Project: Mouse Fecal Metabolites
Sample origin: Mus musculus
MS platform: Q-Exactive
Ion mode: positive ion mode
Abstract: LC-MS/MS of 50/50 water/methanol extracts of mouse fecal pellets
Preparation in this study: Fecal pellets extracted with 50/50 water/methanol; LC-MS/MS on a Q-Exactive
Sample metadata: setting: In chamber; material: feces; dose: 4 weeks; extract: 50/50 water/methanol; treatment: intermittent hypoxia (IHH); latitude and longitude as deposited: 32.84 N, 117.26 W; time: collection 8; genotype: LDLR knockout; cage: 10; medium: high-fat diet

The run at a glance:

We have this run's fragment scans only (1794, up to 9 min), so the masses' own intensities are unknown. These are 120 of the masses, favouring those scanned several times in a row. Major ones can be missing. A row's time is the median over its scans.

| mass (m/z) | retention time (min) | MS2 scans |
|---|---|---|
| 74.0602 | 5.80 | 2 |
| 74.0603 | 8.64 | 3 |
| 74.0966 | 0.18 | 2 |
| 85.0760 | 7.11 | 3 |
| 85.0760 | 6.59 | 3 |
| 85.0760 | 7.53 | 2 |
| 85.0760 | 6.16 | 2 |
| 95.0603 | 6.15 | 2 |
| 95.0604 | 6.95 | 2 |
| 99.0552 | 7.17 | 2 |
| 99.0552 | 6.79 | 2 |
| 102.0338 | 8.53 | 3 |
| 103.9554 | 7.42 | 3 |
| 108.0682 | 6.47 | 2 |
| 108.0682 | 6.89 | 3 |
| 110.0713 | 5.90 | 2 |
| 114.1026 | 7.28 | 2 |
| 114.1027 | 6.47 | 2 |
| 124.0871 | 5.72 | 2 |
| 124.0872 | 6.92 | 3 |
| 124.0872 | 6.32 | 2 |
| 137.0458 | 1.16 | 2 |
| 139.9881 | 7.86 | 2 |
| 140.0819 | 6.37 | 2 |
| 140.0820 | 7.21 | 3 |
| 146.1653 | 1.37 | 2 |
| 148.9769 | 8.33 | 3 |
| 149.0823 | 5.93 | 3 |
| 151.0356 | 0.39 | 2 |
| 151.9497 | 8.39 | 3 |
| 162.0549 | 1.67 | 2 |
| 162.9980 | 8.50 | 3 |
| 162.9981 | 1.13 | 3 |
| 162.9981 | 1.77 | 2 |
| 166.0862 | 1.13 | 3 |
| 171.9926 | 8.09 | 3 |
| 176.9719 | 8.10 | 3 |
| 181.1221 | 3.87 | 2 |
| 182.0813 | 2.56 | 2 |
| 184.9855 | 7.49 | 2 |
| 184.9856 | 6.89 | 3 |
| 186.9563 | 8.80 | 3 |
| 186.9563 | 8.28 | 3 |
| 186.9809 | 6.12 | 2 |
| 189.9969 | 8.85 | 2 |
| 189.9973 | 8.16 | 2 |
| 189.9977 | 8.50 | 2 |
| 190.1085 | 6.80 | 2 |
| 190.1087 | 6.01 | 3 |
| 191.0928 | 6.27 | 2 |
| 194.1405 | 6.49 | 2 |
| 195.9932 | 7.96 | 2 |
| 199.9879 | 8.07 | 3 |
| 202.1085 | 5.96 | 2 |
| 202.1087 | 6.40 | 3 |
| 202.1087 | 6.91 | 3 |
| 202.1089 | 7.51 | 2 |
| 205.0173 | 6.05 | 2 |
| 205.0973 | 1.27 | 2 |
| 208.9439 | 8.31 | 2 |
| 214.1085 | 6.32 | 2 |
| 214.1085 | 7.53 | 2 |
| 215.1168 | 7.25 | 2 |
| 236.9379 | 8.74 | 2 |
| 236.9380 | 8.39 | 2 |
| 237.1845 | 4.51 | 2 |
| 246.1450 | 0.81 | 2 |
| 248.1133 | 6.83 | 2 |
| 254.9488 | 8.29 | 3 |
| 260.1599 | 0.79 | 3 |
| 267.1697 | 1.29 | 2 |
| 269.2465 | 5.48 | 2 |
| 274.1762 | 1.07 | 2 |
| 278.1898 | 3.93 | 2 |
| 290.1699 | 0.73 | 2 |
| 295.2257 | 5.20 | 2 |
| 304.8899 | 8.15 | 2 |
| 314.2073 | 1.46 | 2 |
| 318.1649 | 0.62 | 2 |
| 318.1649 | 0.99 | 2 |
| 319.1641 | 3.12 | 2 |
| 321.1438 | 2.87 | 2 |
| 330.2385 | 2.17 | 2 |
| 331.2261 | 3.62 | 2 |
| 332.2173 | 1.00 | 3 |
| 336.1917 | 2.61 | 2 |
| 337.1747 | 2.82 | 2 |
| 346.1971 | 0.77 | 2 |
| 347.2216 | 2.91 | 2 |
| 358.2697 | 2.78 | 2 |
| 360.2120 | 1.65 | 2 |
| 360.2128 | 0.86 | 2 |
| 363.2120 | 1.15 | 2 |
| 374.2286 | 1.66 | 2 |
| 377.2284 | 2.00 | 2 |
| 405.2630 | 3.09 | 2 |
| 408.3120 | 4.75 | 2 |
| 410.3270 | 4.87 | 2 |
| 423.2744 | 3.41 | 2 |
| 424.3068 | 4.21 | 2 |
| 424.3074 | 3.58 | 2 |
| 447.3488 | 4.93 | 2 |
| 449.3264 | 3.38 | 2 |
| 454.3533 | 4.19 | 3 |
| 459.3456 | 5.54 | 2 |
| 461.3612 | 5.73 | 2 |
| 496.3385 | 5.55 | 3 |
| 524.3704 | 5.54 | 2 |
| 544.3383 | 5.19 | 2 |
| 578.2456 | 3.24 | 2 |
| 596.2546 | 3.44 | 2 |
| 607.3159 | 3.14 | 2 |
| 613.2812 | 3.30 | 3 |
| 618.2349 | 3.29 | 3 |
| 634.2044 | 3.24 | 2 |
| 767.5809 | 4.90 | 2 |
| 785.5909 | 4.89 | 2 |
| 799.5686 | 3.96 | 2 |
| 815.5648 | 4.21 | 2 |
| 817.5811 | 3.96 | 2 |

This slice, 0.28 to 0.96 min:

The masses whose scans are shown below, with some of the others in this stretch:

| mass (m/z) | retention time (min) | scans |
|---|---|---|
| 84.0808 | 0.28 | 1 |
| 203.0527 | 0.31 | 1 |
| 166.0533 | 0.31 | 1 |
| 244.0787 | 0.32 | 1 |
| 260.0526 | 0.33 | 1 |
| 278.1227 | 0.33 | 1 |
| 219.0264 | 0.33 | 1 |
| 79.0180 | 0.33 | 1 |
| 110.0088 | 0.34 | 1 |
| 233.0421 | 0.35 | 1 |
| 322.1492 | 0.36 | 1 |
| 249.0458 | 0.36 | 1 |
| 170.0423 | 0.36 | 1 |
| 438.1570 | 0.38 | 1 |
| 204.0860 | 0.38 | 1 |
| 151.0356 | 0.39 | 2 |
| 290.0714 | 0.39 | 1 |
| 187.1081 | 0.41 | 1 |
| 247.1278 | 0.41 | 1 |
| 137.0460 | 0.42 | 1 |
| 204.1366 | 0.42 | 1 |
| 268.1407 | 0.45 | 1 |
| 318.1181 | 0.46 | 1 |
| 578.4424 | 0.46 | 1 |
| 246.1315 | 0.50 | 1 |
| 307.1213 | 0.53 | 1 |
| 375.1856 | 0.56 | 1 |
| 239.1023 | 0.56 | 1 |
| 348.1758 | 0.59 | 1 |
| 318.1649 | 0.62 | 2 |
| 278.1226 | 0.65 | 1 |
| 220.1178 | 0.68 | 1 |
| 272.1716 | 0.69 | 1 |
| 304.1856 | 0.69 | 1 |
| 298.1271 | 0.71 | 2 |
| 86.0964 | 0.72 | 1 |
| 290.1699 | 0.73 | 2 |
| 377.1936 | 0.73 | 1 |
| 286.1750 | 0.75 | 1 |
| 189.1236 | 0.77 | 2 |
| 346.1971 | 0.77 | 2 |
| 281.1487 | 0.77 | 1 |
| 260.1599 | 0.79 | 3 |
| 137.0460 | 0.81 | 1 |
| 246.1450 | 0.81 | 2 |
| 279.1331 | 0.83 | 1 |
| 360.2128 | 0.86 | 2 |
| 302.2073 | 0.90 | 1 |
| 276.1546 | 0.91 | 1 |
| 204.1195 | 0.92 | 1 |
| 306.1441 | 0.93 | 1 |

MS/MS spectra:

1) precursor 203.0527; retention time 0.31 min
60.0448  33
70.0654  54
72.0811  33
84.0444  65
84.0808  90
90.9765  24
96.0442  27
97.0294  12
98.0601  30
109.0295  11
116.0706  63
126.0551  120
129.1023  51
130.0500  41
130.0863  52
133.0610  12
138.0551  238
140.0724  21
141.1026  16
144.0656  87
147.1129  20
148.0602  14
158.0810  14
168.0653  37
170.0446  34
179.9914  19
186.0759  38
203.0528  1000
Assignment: Low-mass fragments fit 130.0500 C5H8NO3+, 84.0444 C4H6NO+, 60.0448 C2H6NO+. Formula: undetermined. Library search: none.

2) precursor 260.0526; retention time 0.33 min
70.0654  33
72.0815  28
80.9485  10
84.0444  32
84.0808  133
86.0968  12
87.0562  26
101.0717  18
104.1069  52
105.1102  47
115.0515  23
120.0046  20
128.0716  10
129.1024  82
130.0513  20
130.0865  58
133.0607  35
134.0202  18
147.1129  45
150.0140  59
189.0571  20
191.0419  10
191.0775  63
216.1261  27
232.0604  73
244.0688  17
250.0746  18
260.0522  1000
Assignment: Ion formula probably C8H15KNO6+. This ion alone may not settle the call.

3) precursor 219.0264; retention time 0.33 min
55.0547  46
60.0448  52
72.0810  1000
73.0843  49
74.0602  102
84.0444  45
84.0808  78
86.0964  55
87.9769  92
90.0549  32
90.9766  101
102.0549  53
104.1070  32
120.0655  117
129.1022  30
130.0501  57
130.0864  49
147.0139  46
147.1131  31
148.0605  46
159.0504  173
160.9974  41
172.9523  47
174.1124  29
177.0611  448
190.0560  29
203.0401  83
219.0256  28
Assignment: Low-mass fragments fit 130.0501 C5H8NO3+, 102.0549 C4H8NO2+, 74.0602 C3H8NO+, 60.0448 C2H6NO+. Formula: undetermined. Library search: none.

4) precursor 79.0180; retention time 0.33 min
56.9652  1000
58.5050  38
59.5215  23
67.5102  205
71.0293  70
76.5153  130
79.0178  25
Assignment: Ion formula probably C5H3O+. May be an in-source fragment. Some main peaks are unassigned, so the spectrum may be mixed.

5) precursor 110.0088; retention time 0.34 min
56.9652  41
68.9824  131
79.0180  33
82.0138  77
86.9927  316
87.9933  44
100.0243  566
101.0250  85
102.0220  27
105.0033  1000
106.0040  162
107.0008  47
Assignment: Probably not a sample metabolite as such: magnesium adduct ion, MgC3H4NO2+. (p = 0.96)

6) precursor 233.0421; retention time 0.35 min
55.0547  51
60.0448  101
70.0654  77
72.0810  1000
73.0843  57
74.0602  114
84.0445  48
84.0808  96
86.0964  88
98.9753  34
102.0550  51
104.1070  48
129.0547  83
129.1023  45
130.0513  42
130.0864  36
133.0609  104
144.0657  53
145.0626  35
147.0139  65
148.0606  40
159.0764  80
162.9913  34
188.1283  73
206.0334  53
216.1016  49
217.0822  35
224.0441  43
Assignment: Ion formula probably C10H10NaO5+. This ion alone may not settle the call. Some main peaks are unassigned, so the spectrum may be mixed.

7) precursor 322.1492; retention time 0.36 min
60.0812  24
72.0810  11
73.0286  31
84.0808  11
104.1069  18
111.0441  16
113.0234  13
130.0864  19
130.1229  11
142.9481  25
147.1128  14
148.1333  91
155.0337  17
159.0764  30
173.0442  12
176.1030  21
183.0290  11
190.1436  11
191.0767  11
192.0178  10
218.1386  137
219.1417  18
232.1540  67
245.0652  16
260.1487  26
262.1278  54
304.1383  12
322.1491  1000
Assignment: Ion formula probably C13H24NO8+. (p = 0.75).
Peaks:
  60.0812 = C3H10N+
  72.0810 = C4H10N+
  73.0286 = C3H5O2+
  84.0808 = C5H10N+
  104.1069 = C5H14NO+
  111.0441 = C6H7O2+
  113.0234 = C5H5O3+
  130.0864 = C6H12NO2+ (C7H12O6 lost)
  130.1229 = C7H16NO+ (C6H8O7 lost)
  148.1333 = C7H18NO2+ (C6H6O6 lost)
  155.0337 = C7H7O4+
  173.0442 = C7H9O5+ (C6H15NO3 lost)
  190.1436 = C9H20NO3+ (C4H4O5 lost)
  218.1386 = C10H20NO4+ (C3H4O4 lost)
  232.1540 = C11H22NO4+ (C2H2O4 lost)
  245.0652 = C10H13O7+
  260.1487 = C12H22NO5+ (CH2O3 lost)
  262.1278 = C11H20NO6+ (C2H4O2 lost)
  304.1383 = C13H22NO7+ (H2O lost)
  322.1491 = precursor

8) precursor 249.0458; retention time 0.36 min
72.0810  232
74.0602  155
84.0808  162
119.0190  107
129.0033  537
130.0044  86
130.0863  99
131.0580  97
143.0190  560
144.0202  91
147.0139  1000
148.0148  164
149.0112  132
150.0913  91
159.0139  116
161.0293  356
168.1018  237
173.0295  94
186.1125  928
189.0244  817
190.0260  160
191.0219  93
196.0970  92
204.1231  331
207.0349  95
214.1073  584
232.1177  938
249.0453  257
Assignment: Neutral losses: C2H4O2 to 189.0244. Formula: undetermined. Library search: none.

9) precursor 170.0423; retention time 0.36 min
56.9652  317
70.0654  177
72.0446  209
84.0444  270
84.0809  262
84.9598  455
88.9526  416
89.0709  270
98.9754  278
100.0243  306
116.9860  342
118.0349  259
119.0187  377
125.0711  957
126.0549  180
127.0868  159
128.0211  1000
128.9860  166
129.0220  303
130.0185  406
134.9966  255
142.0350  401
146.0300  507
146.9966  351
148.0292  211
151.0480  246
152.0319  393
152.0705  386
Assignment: Ion formula probably C5H9NNaO4+. Some main peaks are unassigned, so the spectrum may be mixed.

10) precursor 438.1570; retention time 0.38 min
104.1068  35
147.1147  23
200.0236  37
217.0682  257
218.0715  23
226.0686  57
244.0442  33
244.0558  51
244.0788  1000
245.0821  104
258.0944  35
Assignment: Ion formula probably C15H29NNaO12+. This ion alone may not settle the call. (p = 0.65).
Peaks:
  217.0682 = C7H14NaO6+
  226.0686 = C8H13NNaO5+
  244.0788 = C8H15NNaO6+ (C7H14O6 lost)

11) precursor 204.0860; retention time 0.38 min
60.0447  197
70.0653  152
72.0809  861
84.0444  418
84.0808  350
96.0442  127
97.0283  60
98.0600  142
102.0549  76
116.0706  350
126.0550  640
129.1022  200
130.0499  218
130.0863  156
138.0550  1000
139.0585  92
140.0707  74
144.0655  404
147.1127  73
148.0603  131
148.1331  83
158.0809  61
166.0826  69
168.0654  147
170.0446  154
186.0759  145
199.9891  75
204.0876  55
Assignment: Likely N-acetylglucosamine, CC(=O)NC1C(O)OC(CO)C(O)C1O or a close isomer (C8H15NO6, [M+H-H2O]+). (p = 0.73).
Candidates for C8H15NO6 [M+H-H2O]+, with the chance of each:
  N-acetylglucosamine, CC(=O)NC1C(O)OC(CO)C(O)C1O (42%)
  N-Acetyl-D-Mannosamine, CC(=O)NC(C=O)C(O)C(O)C(O)CO (5%)
  CC(=O)NC1C(O)C(O)OC(CO)C1O (4%)
  none of these (49%)
Peaks:
  60.0447 = C2H6NO+ (C6H8O4 lost)
  70.0653 = C4H8N+ (C4H6O5 lost)
  72.0809 = C4H10N+ (C4H4O5 lost)
  84.0444 = C4H6NO+ (C4H8O4 lost)
  84.0808 = C5H10N+ (C3H4O5 lost)
  96.0442 = C5H6NO+ (C3H8O4 lost)
  97.0283 = C5H5O2+ (C3H9NO3 lost)
  98.0600 = C5H8NO+ (C3H6O4 lost)
  102.0549 = C4H8NO2+ (C4H6O3 lost)
  116.0706 = C5H10NO2+ (C3H4O3 lost)
  126.0550 = C6H8NO2+ (C2H6O3 lost)
  130.0499 = C5H8NO3+ (C3H6O2 lost)
  130.0863 = C6H12NO2+ (C2H2O3 lost)
  138.0550 = C7H8NO2+
  140.0707 = C7H10NO2+ (CH2O2 + H2O lost)
  144.0655 = C6H10NO3+ (C2H4O2 lost)
  148.0603 = C5H10NO4+ (C3H4O lost)
  158.0809 = C7H12NO3+ (CH2O2 lost)
  168.0654 = C8H10NO3+ (2 H2O lost)
  170.0446 = C7H8NO4+
  186.0759 = C8H12NO4+ (H2O lost)
  204.0876 = precursor

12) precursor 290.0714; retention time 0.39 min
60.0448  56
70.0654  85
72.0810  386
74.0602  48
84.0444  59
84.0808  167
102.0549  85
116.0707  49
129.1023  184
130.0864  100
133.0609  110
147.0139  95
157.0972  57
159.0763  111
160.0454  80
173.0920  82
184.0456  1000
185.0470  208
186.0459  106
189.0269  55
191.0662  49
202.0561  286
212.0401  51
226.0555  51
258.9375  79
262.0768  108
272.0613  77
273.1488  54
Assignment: Neutral losses: CO to 262.0768. Low-mass fragments fit 102.0549 C4H8NO2+, 84.0808 C5H10N+, 84.0444 C4H6NO+, 72.0810 C4H10N+, 70.0654 C4H8N+, 60.0448 C2H6NO+. Formula: undetermined. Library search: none.

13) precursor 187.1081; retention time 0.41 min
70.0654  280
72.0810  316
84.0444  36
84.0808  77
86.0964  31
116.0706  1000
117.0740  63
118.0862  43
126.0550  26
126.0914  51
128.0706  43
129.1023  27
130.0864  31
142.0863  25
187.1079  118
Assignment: Likely Alanyl-proline, CC(N)C(=O)N1CCCC1C(=O)O or a close isomer (C8H14N2O3, [M+H]+). (p = 0.73).
Peaks:
  70.0654 = C4H8N+ (C4H7NO3 lost)
  72.0810 = C4H10N+ (C4H5NO3 lost)
  84.0808 = C5H10N+ (C3H5NO3 lost)
  116.0706 = C5H10NO2+ (C3H5NO lost)
  118.0862 = C5H12NO2+ (C3H3NO lost)
  126.0914 = C7H12NO+ (CH3NO2 lost)
  128.0706 = C6H10NO2+ (C2H5NO lost)
  187.1079 = precursor

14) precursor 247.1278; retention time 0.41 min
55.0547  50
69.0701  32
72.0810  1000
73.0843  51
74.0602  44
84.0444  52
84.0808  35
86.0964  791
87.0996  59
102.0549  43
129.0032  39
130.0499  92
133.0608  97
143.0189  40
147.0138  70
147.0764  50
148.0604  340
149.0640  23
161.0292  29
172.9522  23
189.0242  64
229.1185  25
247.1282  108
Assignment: Likely Val-Glu, CC(C)C(N)C(=O)NC(CCC(=O)O)C(=O)O or a close isomer (C10H18N2O5, [M+H]+). (p = 0.71).
Peaks:
  55.0547 = C4H7+ (C6H12N2O5 lost)
  72.0810 = C4H10N+ (C6H9NO5 lost)
  74.0602 = C3H8NO+ (C7H11NO4 lost)
  84.0444 = C4H6NO+ (C6H13NO4 lost)
  86.0964 = C5H12N+ (C5H7NO5 lost)
  102.0549 = C4H8NO2+ (C6H11NO3 lost)
  130.0499 = C5H8NO3+ (C5H11NO2 lost)
  133.0608 = C4H9N2O3+ (C6H10O2 lost)
  147.0764 = C5H11N2O3+ (C5H8O2 lost)
  148.0604 = C5H10NO4+ (C5H9NO lost)
  247.1282 = precursor

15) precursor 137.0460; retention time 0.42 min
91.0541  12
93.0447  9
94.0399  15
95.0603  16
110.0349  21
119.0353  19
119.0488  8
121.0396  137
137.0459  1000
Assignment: C5H5N4O+; most likely C5H4N4O as [M+H]+. No structure assigned.

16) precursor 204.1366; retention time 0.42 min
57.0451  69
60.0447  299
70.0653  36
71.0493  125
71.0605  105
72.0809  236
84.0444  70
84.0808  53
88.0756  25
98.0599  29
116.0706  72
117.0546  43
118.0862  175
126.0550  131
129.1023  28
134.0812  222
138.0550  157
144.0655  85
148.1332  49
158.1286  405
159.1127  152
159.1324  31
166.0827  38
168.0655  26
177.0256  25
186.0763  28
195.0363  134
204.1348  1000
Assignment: Low-mass fragments fit 88.0756 C4H10NO+, 84.0808 C5H10N+, 84.0444 C4H6NO+, 72.0809 C4H10N+, 70.0653 C4H8N+, 60.0447 C2H6NO+, 57.0451 C2H5N2+. Formula: undetermined. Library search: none.

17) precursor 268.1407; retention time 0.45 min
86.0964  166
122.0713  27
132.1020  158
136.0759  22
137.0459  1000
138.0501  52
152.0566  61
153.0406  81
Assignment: C11H18N5O3+; most likely C11H17N5O3 as [M+H]+. No structure assigned. (p = 0.88).
Peaks:
  86.0964 = C5H12N+ (C6H6N4O3 lost)
  132.1020 = C6H14NO2+ (C5H4N4O lost)
  137.0459 = C5H5N4O+ (C6H13NO2 lost)
  152.0566 = C5H6N5O+ (C6H12O2 lost)
  153.0406 = C5H5N4O2+ (C6H13NO lost)

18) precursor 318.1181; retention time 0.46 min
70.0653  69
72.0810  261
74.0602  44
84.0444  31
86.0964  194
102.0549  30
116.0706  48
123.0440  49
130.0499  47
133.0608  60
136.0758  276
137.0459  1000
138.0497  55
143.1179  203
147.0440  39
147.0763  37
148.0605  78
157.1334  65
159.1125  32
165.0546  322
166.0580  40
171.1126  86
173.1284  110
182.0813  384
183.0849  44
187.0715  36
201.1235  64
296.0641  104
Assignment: Low-mass fragments fit 86.0964 C5H12N+, 72.0810 C4H10N+, 70.0653 C4H8N+. Formula: undetermined. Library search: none.

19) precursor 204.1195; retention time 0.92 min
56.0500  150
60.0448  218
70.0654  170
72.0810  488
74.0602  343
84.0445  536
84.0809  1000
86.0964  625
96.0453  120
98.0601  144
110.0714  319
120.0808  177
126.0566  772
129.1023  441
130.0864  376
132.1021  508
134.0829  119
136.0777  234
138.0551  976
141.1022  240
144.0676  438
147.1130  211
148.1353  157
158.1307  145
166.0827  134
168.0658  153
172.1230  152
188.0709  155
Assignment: Formula: undetermined. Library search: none.

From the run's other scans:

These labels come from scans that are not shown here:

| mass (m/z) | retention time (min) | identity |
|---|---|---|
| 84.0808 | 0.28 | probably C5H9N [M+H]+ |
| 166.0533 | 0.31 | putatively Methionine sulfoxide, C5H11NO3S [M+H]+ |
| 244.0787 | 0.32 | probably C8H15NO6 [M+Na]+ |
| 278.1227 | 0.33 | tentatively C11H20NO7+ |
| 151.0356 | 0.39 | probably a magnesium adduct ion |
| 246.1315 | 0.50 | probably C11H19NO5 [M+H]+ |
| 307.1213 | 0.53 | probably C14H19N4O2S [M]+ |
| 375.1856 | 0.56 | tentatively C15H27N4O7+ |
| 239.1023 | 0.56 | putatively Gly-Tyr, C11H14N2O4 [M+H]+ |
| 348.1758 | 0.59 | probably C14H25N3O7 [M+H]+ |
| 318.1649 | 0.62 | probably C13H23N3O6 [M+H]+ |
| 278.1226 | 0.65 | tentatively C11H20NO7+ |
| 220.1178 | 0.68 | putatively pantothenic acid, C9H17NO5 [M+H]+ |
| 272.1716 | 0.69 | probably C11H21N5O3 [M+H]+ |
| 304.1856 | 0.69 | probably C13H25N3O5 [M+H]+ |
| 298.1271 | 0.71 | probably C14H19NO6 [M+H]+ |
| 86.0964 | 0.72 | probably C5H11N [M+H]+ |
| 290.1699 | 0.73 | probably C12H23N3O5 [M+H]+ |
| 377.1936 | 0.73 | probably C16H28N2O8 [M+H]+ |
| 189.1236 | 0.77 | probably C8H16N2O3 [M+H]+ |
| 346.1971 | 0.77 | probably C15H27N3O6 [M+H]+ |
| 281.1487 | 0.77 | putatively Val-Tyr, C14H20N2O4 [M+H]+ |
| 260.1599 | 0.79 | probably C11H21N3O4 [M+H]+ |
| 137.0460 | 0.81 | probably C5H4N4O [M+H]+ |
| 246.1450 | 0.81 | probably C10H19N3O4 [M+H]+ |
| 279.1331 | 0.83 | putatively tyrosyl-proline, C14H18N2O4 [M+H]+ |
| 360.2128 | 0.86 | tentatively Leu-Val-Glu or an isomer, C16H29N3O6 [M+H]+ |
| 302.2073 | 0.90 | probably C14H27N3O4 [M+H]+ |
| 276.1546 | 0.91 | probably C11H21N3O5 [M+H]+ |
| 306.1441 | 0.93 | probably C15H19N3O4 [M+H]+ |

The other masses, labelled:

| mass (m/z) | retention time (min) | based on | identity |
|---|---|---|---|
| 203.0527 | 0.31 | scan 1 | unknown |
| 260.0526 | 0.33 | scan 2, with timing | probably [M+K]+ of the molecule that gives 244.0787 (C8H15NO6) |
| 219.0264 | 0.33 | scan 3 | unknown |
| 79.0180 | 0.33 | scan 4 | tentatively C5H3O+ (the spectrum may be mixed) |
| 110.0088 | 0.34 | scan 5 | probably a magnesium adduct ion |
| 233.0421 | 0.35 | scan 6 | tentatively C10H10NaO5+ (the spectrum may be mixed) |
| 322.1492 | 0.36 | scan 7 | tentatively C13H24NO8+ |
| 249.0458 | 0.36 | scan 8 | unknown |
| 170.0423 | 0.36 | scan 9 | tentatively C5H9NNaO4+ (the spectrum may be mixed) |
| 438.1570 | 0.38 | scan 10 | tentatively C15H29NNaO12+ |
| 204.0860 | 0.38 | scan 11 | likely N-acetylglucosamine or an isomer, C8H15NO6 [M+H-H2O]+ |
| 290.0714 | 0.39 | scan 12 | unknown |
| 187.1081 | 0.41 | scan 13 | likely Alanyl-proline or an isomer, C8H14N2O3 [M+H]+ |
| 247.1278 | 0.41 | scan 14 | likely Val-Glu or an isomer, C10H18N2O5 [M+H]+ |
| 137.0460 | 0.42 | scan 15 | probably C5H4N4O [M+H]+ |
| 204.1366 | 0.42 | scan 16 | unknown |
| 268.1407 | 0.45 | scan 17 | probably C11H17N5O3 [M+H]+ |
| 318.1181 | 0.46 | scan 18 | unknown |
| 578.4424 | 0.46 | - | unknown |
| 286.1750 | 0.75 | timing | probably [M+H-H2O]+ of the molecule that gives 304.1856 (C13H25N3O5) |
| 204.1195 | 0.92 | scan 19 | unknown |

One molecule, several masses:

- At 0.32 min, 2 masses probably come from one molecule, C8H15NO6: 244.0787 [M+Na]+ and 260.0526 [M+K]+.
- At 0.69 min, 2 masses probably come from one molecule, C13H25N3O5: 304.1856 [M+H]+ and 286.1750 [M+H-H2O]+.